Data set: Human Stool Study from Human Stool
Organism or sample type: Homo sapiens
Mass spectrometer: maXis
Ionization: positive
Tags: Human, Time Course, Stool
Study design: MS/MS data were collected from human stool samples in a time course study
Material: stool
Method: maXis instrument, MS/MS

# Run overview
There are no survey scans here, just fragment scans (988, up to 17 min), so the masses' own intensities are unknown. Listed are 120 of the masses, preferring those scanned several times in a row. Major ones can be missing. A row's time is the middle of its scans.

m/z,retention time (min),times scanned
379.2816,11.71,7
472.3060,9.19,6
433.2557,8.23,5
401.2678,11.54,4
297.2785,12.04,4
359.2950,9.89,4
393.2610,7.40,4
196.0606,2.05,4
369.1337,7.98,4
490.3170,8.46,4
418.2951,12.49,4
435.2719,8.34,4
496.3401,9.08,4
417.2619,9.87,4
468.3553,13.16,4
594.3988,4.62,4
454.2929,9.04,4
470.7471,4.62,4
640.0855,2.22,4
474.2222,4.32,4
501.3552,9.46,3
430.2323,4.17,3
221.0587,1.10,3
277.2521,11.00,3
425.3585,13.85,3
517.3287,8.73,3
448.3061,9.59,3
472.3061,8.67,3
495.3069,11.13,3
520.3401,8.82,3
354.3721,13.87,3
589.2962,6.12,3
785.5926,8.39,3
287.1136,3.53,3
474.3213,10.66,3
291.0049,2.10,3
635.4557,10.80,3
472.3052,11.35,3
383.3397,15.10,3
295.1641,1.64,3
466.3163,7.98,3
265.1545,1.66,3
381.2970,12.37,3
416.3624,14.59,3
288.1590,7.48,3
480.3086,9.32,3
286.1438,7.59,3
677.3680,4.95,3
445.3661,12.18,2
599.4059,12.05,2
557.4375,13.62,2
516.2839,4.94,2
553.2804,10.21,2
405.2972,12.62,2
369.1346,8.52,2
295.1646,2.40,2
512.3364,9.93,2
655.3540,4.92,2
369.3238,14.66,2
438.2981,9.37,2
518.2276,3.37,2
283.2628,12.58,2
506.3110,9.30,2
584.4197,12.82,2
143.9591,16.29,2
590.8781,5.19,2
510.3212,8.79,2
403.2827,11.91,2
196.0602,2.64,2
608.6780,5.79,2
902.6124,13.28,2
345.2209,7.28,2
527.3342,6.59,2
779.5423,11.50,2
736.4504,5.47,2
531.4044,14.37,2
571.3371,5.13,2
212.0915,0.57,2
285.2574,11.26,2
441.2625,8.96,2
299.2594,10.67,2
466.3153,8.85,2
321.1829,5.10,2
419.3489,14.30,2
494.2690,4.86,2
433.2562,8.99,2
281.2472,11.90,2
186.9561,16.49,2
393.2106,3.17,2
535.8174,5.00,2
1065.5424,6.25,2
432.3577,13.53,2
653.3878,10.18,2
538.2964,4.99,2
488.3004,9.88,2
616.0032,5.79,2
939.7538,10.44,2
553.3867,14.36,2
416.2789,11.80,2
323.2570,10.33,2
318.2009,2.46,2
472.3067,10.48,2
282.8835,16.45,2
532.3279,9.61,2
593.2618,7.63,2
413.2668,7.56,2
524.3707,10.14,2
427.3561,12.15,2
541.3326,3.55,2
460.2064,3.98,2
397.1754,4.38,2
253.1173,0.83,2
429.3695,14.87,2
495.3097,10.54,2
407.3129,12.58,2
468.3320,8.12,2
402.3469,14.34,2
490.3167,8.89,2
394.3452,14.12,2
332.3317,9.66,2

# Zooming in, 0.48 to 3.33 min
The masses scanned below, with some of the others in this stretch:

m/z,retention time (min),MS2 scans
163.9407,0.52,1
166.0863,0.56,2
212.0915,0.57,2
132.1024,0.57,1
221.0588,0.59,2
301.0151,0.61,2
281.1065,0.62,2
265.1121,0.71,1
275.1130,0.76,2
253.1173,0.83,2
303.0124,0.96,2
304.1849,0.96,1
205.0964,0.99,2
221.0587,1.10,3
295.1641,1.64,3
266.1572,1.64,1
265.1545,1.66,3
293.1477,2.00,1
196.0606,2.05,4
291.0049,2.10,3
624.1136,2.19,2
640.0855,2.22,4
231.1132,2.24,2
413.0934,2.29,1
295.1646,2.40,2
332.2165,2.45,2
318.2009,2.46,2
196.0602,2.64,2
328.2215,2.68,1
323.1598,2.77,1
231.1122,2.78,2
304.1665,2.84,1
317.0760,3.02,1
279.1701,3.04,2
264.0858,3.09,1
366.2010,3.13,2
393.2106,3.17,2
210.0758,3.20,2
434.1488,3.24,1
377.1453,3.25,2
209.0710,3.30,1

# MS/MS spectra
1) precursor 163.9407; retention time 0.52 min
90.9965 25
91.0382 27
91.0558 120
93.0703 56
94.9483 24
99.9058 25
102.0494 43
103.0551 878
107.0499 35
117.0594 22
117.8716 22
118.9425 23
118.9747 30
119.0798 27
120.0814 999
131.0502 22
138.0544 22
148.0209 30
No annotation.

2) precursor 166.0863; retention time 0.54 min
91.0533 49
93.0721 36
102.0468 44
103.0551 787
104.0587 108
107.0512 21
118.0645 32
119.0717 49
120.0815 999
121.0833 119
C9H11NO2, seen as [M+H]+. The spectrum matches Phenylalanine, O=C(O)C(N)Cc1ccccc1 (MSI level 2). Stereochemistry is not determined. Class: Carboxylic acids and derivatives.
Fragment ions: 91.0533 = C7H7+ benzyl/tropylium | 103.0551 = C8H7+ (CH5NO2 lost) | 118.0645 = C8H8N+ (CH4O2 lost) | 120.0815 = C8H10N+ phenylalanine immonium

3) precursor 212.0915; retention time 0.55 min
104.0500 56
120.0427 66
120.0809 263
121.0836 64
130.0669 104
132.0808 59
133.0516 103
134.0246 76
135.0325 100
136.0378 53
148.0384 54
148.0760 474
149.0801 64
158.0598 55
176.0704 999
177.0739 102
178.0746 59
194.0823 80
C10H14NO4+; most likely C10H13NO4 as [M+H]+. No structure assigned. (p = 0.96).
Fragment ions: 104.0500 = C7H6N+ (C3H8O4 lost) | 120.0809 = C8H10N+ (C2H4O4 lost) | 132.0808 = C9H10N+ (CH4O4 lost) | 134.0246 = C7H4NO2+ | 148.0384 = C8H6NO2+ | 148.0760 = C9H10NO+ (CH2O2 + H2O lost) | 158.0598 = C10H8NO+ (3 H2O lost) | 176.0704 = C10H10NO2+ (2 H2O lost) | 194.0823 = C10H12NO3+ (H2O lost)
Structure candidates for C10H13NO4 [M+H]+, most likely first: 17% CC(O)CNc1cc(C(=O)O)ccc1O | 10% CC(O)CNc1c(O)cccc1C(=O)O | 7% CC(O)CNc1ccc(O)c(C(=O)O)c1 (in silico) | 66% none of these

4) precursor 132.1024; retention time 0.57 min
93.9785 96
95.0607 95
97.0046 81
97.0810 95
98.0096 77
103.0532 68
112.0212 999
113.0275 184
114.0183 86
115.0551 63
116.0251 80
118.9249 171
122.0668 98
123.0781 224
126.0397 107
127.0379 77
Best ion formula, uncertain: C6H14NO2+. Much of the strong signal is not assigned to this ion.

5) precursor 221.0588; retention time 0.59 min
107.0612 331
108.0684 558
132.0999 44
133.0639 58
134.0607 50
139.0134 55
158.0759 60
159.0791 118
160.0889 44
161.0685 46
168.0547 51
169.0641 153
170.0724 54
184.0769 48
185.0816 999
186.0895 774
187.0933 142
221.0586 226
C10H10ClN4+; most likely C10H9ClN4 as [M+H]+. No structure assigned. (p = 0.92).
Fragment ions: 107.0612 = C6H7N2+ (C4H3ClN2 lost) | 170.0724 = C10H8N3+ (H2ClN lost) | 185.0816 = C10H9N4+ (HCl lost) | 221.0586 = C10H10ClN4+ (precursor)
Structure candidates for C10H9ClN4 [M+H]+, most likely first: 28% 4-N-(6-chloropyridazin-3-yl)benzene-1,4-diamine, Nc1ccc(Nc2ccc(Cl)nn2)cc1 | 4% 4-N-(5-chloropyrimidin-2-yl)benzene-1,4-diamine, Nc1ccc(Nc2ncc(Cl)cn2)cc1 | 3% Nc1ccc(Nc2nccc(Cl)n2)cc1 (in silico) | 65% none of these

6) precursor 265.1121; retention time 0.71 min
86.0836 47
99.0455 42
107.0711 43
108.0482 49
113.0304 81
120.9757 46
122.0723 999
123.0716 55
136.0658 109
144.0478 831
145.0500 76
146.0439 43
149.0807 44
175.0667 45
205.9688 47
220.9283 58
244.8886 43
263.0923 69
Ion formula C12H17N4OS+; adduct and structure open. (p = 0.98). Likely class: Diazines.
Fragment ions: 108.0482 = C3H10NOS+ (C9H7N3 lost) | 144.0478 = C6H10NOS+ (C6H7N3 lost)

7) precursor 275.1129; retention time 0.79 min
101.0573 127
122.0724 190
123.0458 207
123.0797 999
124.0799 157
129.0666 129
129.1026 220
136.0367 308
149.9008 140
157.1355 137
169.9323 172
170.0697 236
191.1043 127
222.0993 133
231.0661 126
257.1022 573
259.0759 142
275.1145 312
C13H15N4O3+; most likely C13H14N4O3 as [M+H]+. No structure assigned. (p = 0.89). Likely class: Benzene and substituted derivatives. This scan alone may not settle the call.
Fragment ions: 123.0797 = C8H11O+ (C5H4N4O2 lost) | 129.0666 = C5H9N2O2+ (C8H6N2O lost) | 257.1022 = C13H13N4O2+ (H2O lost) | 275.1145 = C13H15N4O3+ (precursor)

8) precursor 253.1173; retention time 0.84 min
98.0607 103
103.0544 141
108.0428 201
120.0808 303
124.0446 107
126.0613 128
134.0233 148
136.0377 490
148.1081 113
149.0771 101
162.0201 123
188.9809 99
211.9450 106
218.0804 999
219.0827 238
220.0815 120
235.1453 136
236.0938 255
C12H17N2O4+; most likely C12H16N2O4 as [M+H]+. No structure assigned.

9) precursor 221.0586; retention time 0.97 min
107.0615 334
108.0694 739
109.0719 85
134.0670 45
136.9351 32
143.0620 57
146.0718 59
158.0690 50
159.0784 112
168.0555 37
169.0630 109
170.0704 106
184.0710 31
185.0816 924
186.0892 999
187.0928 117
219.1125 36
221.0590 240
Ion formula C10H10ClN4+; adduct and structure open. (p = 1.00).
Fragment ions: 107.0615 = C6H7N2+ (C4H3ClN2 lost) | 146.0718 = C8H8N3+ (C2H2ClN lost) | 170.0704 = C10H8N3+ (H2ClN lost) | 185.0816 = C10H9N4+ (HCl lost) | 221.0590 = C10H10ClN4+ (precursor)

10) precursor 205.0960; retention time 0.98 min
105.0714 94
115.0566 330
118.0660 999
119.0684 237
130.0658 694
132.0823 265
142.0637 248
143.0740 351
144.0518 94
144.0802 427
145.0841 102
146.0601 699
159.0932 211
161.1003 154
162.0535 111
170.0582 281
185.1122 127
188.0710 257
[M+H]+ of C11H12N2O2; best candidate, uncertain: Tryptophan, NC(Cc1c[nH]c2ccccc12)C(=O)O. This scan alone may not settle the call. (p = 0.62).
Fragment ions: 118.0660 = C8H8N+ (C3H5NO2 lost) | 130.0658 = C9H8N+ (C2H5NO2 lost) | 144.0802 = C10H10N+ (CH3NO2 lost) | 146.0601 = C9H8NO+ (C2H5NO lost) | 188.0710 = C11H10NO2+ (NH3 lost)
Structure candidates for C11H12N2O2 [M+H]+, most likely first: 62% Tryptophan, NC(Cc1c[nH]c2ccccc12)C(=O)O | 38% none of these

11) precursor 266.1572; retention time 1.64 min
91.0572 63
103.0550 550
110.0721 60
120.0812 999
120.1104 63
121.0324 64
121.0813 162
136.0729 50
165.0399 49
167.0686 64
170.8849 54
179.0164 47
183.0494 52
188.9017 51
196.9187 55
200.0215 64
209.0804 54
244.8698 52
Best ion formula, uncertain: C14H21N2O3+. What was isolated is the M+1 isotope of that ion. (p = 0.57)

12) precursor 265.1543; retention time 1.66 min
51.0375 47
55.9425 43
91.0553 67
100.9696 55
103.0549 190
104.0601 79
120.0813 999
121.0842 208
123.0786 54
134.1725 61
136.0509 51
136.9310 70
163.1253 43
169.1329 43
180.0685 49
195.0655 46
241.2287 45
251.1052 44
C14H21N2O3+; most likely C14H20N2O3 as [M+H]+. No structure assigned. (p = 0.92). Likely class: Carboxylic acids and derivatives.
Fragment ions: 91.0553 = C7H7+ (C7H14N2O3 lost) | 103.0549 = C8H7+ (C6H14N2O3 lost) | 120.0813 = C8H10N+ (C6H11NO3 lost) | 169.1329 = C9H17N2O+ (C5H4O2 lost)
Structure candidates for C14H20N2O3 [M+H]+, most likely first: 20% Phenylalanylvaline, CC(C)C(NC(=O)C(N)Cc1ccccc1)C(=O)O | 80% none of these

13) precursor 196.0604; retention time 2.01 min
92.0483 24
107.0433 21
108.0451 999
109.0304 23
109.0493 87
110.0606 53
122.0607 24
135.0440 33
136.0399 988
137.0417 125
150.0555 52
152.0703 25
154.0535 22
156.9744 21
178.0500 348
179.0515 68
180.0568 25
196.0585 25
C9H9NO4, [M+H]+: N-Acetyl Mesalazine or an isomer (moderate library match). CC(=O)Nc1ccc(O)c(C(=O)O)c1. Class: Benzene and substituted derivatives.
Fragment ions: 108.0451 = C6H6NO+ (C3H4O3 lost) | 110.0606 = C6H8NO+ (C3H2O3 lost) | 136.0399 = C7H6NO2+ (C2H4O2 lost) | 150.0555 = C8H8NO2+ (CH2O2 lost) | 152.0703 = C8H10NO2+ (CO2 lost) | 178.0500 = C9H8NO3+ (H2O lost) | 196.0585 = C9H10NO4+ (precursor)

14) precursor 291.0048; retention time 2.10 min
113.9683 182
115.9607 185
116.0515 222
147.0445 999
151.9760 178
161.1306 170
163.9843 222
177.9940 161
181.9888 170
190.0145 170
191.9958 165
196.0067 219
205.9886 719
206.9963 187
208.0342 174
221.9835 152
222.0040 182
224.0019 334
No annotation.

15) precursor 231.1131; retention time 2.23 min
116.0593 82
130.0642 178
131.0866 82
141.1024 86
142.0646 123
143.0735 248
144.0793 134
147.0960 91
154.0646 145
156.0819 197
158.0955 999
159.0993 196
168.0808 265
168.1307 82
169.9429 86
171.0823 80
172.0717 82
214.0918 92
[M+H]+ of C13H14N2O2; best candidate, uncertain: Tetrahydroharman-3-carboxylic acid, CC1NC(C(=O)O)Cc2c1[nH]c1ccccc21. (p = 0.55).
Fragment ions: 130.0642 = C9H8N+ (C4H7NO2 lost) | 131.0866 = C10H11+ (C3H4N2O2 lost) | 142.0646 = C10H8N+ (C3H7NO2 lost) | 154.0646 = C11H8N+ (C2H7NO2 lost) | 156.0819 = C11H10N+ (C2H5NO2 lost) | 158.0955 = C11H12N+ (C2H3NO2 lost) | 168.0808 = C12H10N+ (CH5NO2 lost)
Structure candidates for C13H14N2O2 [M+H]+, most likely first: 55% Tetrahydroharman-3-carboxylic acid, CC1NC(C(=O)O)Cc2c1[nH]c1ccccc21 | 5% CC1c2c([nH]c3ccccc23)CNC1C(=O)O | 4% Cc1ccc2[nH]c3c(c2c1)CC(C(=O)O)NC3 | 4% CC1NCC(C(=O)O)c2c1[nH]c1ccccc21 | 32% none of these

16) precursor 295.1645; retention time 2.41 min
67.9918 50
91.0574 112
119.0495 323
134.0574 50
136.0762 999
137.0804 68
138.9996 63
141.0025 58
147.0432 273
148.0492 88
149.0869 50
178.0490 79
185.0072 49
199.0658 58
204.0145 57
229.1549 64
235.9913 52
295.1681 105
C15H23N2O4+; most likely C15H22N2O4 as [M+H]+. No structure assigned. (p = 0.94). Likely class: Carboxylic acids and derivatives.
Fragment ions: 119.0495 = C8H7O+ (C7H16N2O3 lost) | 136.0762 = C8H10NO+ (C7H13NO3 lost) | 147.0432 = C9H7O2+ (C6H16N2O2 lost) | 178.0490 = C9H8NO3+ (C6H15NO lost) | 229.1549 = C11H21N2O3+ (C4H2O lost) | 295.1681 = C15H23N2O4+ (precursor)

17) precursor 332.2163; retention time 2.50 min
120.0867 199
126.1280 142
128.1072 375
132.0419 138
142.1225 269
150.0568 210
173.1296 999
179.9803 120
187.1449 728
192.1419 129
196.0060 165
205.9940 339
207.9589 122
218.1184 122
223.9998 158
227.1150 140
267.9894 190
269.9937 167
C15H30N3O5+; most likely C15H29N3O5 as [M+H]+. No structure assigned. This scan alone may not settle the call. (p = 0.91).
Fragment ions: 126.1280 = C8H16N+ | 128.1072 = C7H14NO+ | 142.1225 = C8H16NO+ (C7H14N2O4 lost) | 173.1296 = C8H17N2O2+ (C7H13NO3 lost) | 187.1449 = C9H19N2O2+ (C6H11NO3 lost) | 218.1184 = C13H16NO2+

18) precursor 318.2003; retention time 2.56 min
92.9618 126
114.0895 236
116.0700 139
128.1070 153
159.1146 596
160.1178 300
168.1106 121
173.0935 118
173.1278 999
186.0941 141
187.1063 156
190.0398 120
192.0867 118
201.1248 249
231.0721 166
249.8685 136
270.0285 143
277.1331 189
Best ion formula, uncertain: C14H28N3O5+. This scan alone may not settle the call. Much of the strong signal is not assigned to this ion.

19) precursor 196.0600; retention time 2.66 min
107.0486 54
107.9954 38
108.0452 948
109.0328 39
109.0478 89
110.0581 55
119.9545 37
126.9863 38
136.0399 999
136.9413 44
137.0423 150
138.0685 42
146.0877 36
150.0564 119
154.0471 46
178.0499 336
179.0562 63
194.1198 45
Best structure, with high confidence: N-Acetyl Mesalazine, CC(=O)Nc1ccc(O)c(C(=O)O)c1 (C9H9NO4, [M+H]+). (p = 0.91). Likely class: Benzene and substituted derivatives. This scan alone may not settle the call.
Fragment ions: 107.0486 = C7H7O+ (C2H3NO3 lost) | 108.0452 = C6H6NO+ (C3H4O3 lost) | 136.0399 = C7H6NO2+ (C2H4O2 lost) | 178.0499 = C9H8NO3+ (H2O lost)
Structure candidates for C9H9NO4 [M+H]+, most likely first: 91% N-Acetyl Mesalazine, CC(=O)Nc1ccc(O)c(C(=O)O)c1 | 9% none of these

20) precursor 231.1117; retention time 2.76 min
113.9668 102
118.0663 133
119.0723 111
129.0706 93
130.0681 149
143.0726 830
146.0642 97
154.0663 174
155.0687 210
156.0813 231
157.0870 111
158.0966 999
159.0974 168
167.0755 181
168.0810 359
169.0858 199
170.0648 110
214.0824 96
[M+H]+ of C13H14N2O2; best candidate, uncertain: Tetrahydroharman-3-carboxylic acid, CC1NC(C(=O)O)Cc2c1[nH]c1ccccc21. (p = 0.70). Likely class: Harmala alkaloids.
Fragment ions: 118.0663 = C8H8N+ (C5H7NO2 lost) | 129.0706 = C10H9+ (C3H6N2O2 lost) | 154.0663 = C11H8N+ (C2H7NO2 lost) | 156.0813 = C11H10N+ (C2H5NO2 lost) | 158.0966 = C11H12N+ (C2H3NO2 lost) | 168.0810 = C12H10N+ (CH5NO2 lost)
Structure candidates for C13H14N2O2 [M+H]+, most likely first: 70% Tetrahydroharman-3-carboxylic acid, CC1NC(C(=O)O)Cc2c1[nH]c1ccccc21 | 4% CC1c2c([nH]c3ccccc23)CNC1C(=O)O | 26% none of these

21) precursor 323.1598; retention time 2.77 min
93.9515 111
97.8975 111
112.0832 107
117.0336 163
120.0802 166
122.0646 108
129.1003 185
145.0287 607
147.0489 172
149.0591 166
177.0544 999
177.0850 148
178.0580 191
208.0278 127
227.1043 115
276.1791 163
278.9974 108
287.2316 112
C16H23N2O5+; most likely C16H22N2O5 as [M+H]+. No structure assigned. (p = 0.83).
Fragment ions: 117.0336 = C8H5O+ | 120.0802 = C8H10N+ | 145.0287 = C9H5O2+ (C7H18N2O3 lost) | 149.0591 = C9H9O2+ (C7H14N2O3 lost) | 177.0544 = C10H9O3+ (C6H14N2O2 lost) | 227.1043 = C10H15N2O4+ (C6H8O lost)

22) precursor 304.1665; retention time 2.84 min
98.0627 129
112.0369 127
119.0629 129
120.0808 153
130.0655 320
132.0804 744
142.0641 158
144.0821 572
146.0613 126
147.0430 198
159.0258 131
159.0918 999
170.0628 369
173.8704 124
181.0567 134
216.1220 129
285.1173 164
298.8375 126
Best ion formula, uncertain: C16H22N3O3+.

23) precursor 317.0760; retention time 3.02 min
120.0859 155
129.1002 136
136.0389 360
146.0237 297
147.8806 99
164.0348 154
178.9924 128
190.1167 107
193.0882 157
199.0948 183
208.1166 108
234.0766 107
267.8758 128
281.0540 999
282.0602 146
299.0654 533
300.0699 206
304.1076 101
Neutral losses: H2O to 299.0654, 2 H2O to 281.0540.

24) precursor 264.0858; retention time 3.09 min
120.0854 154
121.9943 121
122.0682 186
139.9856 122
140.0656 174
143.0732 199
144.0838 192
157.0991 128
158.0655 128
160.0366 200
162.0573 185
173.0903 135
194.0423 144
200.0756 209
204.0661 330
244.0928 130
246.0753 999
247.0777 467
Best ion formula, uncertain: C13H14NO5+. Much of the strong signal is not assigned to this ion.

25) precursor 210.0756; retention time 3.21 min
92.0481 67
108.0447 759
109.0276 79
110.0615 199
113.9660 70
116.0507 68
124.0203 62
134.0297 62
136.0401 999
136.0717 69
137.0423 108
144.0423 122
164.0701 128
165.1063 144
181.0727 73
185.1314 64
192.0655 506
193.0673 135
[M+H]+ of C10H11NO4, probably 2-hydroxy-5-(propanoylamino)benzoic acid, CCC(=O)Nc1ccc(O)c(C(=O)O)c1. (p = 0.73). Likely class: Benzene and substituted derivatives.
Fragment ions: 108.0447 = C6H6NO+ (C4H6O3 lost) | 109.0276 = C6H5O2+ (C4H7NO2 lost) | 116.0507 = C8H6N+ (C2H6O4 lost) | 136.0401 = C7H6NO2+ (C3H6O2 lost) | 164.0701 = C9H10NO2+ (CH2O2 lost) | 192.0655 = C10H10NO3+ (H2O lost)
Structure candidates for C10H11NO4 [M+H]+, most likely first: 73% 2-hydroxy-5-(propanoylamino)benzoic acid, CCC(=O)Nc1ccc(O)c(C(=O)O)c1 | 27% none of these

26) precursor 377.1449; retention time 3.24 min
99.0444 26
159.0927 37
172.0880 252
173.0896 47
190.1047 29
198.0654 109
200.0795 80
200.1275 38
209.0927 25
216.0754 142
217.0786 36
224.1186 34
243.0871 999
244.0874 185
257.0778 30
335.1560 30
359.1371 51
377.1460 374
Level 3: C17H20N4O6 | [M+H]+ | Riboflavin or isomer | O=c1nc2n(CC(O)C(O)C(O)CO)c3cc(C)c(C)cc3nc-2c(=O)[nH]1. Class: Organoheterocyclic compounds / Pteridines and derivatives.
Fragment ions: 99.0444 = C5H7O2+ | 198.0654 = C11H8N3O+ (C6H13NO5 lost) | 216.0754 = C11H10N3O2+ (C6H11NO4 lost) | 244.0874 = C16H10N3+ | 377.1460 = C17H21N4O6+ (precursor)

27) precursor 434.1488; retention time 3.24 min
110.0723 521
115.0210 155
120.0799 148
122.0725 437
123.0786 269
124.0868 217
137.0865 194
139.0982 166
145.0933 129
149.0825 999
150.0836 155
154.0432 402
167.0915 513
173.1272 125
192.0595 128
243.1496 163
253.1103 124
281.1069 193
Not annotated.

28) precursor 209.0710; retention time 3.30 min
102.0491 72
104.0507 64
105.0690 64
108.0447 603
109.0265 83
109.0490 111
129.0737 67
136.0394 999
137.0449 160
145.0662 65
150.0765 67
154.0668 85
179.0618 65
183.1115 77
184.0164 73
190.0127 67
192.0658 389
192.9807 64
Best ion formula, uncertain: C13H9N2O+. This scan alone may not settle the call. Much of the strong signal is not assigned to this ion.

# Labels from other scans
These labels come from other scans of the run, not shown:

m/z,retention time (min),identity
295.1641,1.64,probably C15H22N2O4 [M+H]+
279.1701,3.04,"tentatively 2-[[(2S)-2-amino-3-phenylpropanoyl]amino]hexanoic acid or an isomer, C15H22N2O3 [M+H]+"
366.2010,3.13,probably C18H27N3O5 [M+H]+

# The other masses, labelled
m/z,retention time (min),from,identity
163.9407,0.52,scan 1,unassigned
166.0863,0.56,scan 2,"putatively Phenylalanine, C9H11NO2 [M+H]+"
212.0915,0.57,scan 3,probably C10H13NO4 [M+H]+
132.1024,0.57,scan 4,tentatively C6H14NO2+ (the spectrum may be mixed)
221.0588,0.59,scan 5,probably C10H9ClN4 [M+H]+
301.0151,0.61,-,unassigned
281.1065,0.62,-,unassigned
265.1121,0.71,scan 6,C12H17N4OS+
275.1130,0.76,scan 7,probably C13H14N4O3 [M+H]+
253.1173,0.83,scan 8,probably C12H16N2O4 [M+H]+
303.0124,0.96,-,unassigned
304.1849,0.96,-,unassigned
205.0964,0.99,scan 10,"tentatively Tryptophan, C11H12N2O2 [M+H]+"
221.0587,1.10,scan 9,C10H10ClN4+
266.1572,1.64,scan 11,perhaps an isotope peak of C14H21N2O3+
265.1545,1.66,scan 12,probably C14H20N2O3 [M+H]+
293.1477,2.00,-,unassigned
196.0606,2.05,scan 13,"tentatively N-Acetyl Mesalazine or an isomer, C9H9NO4 [M+H]+"
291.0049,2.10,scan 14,unassigned
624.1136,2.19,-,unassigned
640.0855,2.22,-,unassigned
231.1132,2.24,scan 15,"tentatively Tetrahydroharman-3-carboxylic acid, C13H14N2O2 [M+H]+"
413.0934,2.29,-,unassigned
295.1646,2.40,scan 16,probably C15H22N2O4 [M+H]+
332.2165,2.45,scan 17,probably C15H29N3O5 [M+H]+
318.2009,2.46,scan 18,tentatively C14H28N3O5+ (the spectrum may be mixed)
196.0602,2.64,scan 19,"likely N-Acetyl Mesalazine, C9H9NO4 [M+H]+"
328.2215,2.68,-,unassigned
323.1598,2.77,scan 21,probably C16H22N2O5 [M+H]+
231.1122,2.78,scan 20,"tentatively Tetrahydroharman-3-carboxylic acid, C13H14N2O2 [M+H]+"
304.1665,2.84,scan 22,tentatively C16H22N3O3+
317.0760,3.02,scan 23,unassigned
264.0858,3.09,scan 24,tentatively C13H14NO5+ (the spectrum may be mixed)
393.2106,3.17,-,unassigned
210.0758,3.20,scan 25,"likely 2-hydroxy-5-(propanoylamino)benzoic acid, C10H11NO4 [M+H]+"
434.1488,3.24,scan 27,unassigned
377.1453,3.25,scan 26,"tentatively Riboflavin or an isomer, C17H20N4O6 [M+H]+"
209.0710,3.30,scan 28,tentatively C13H9N2O+ (the spectrum may be mixed)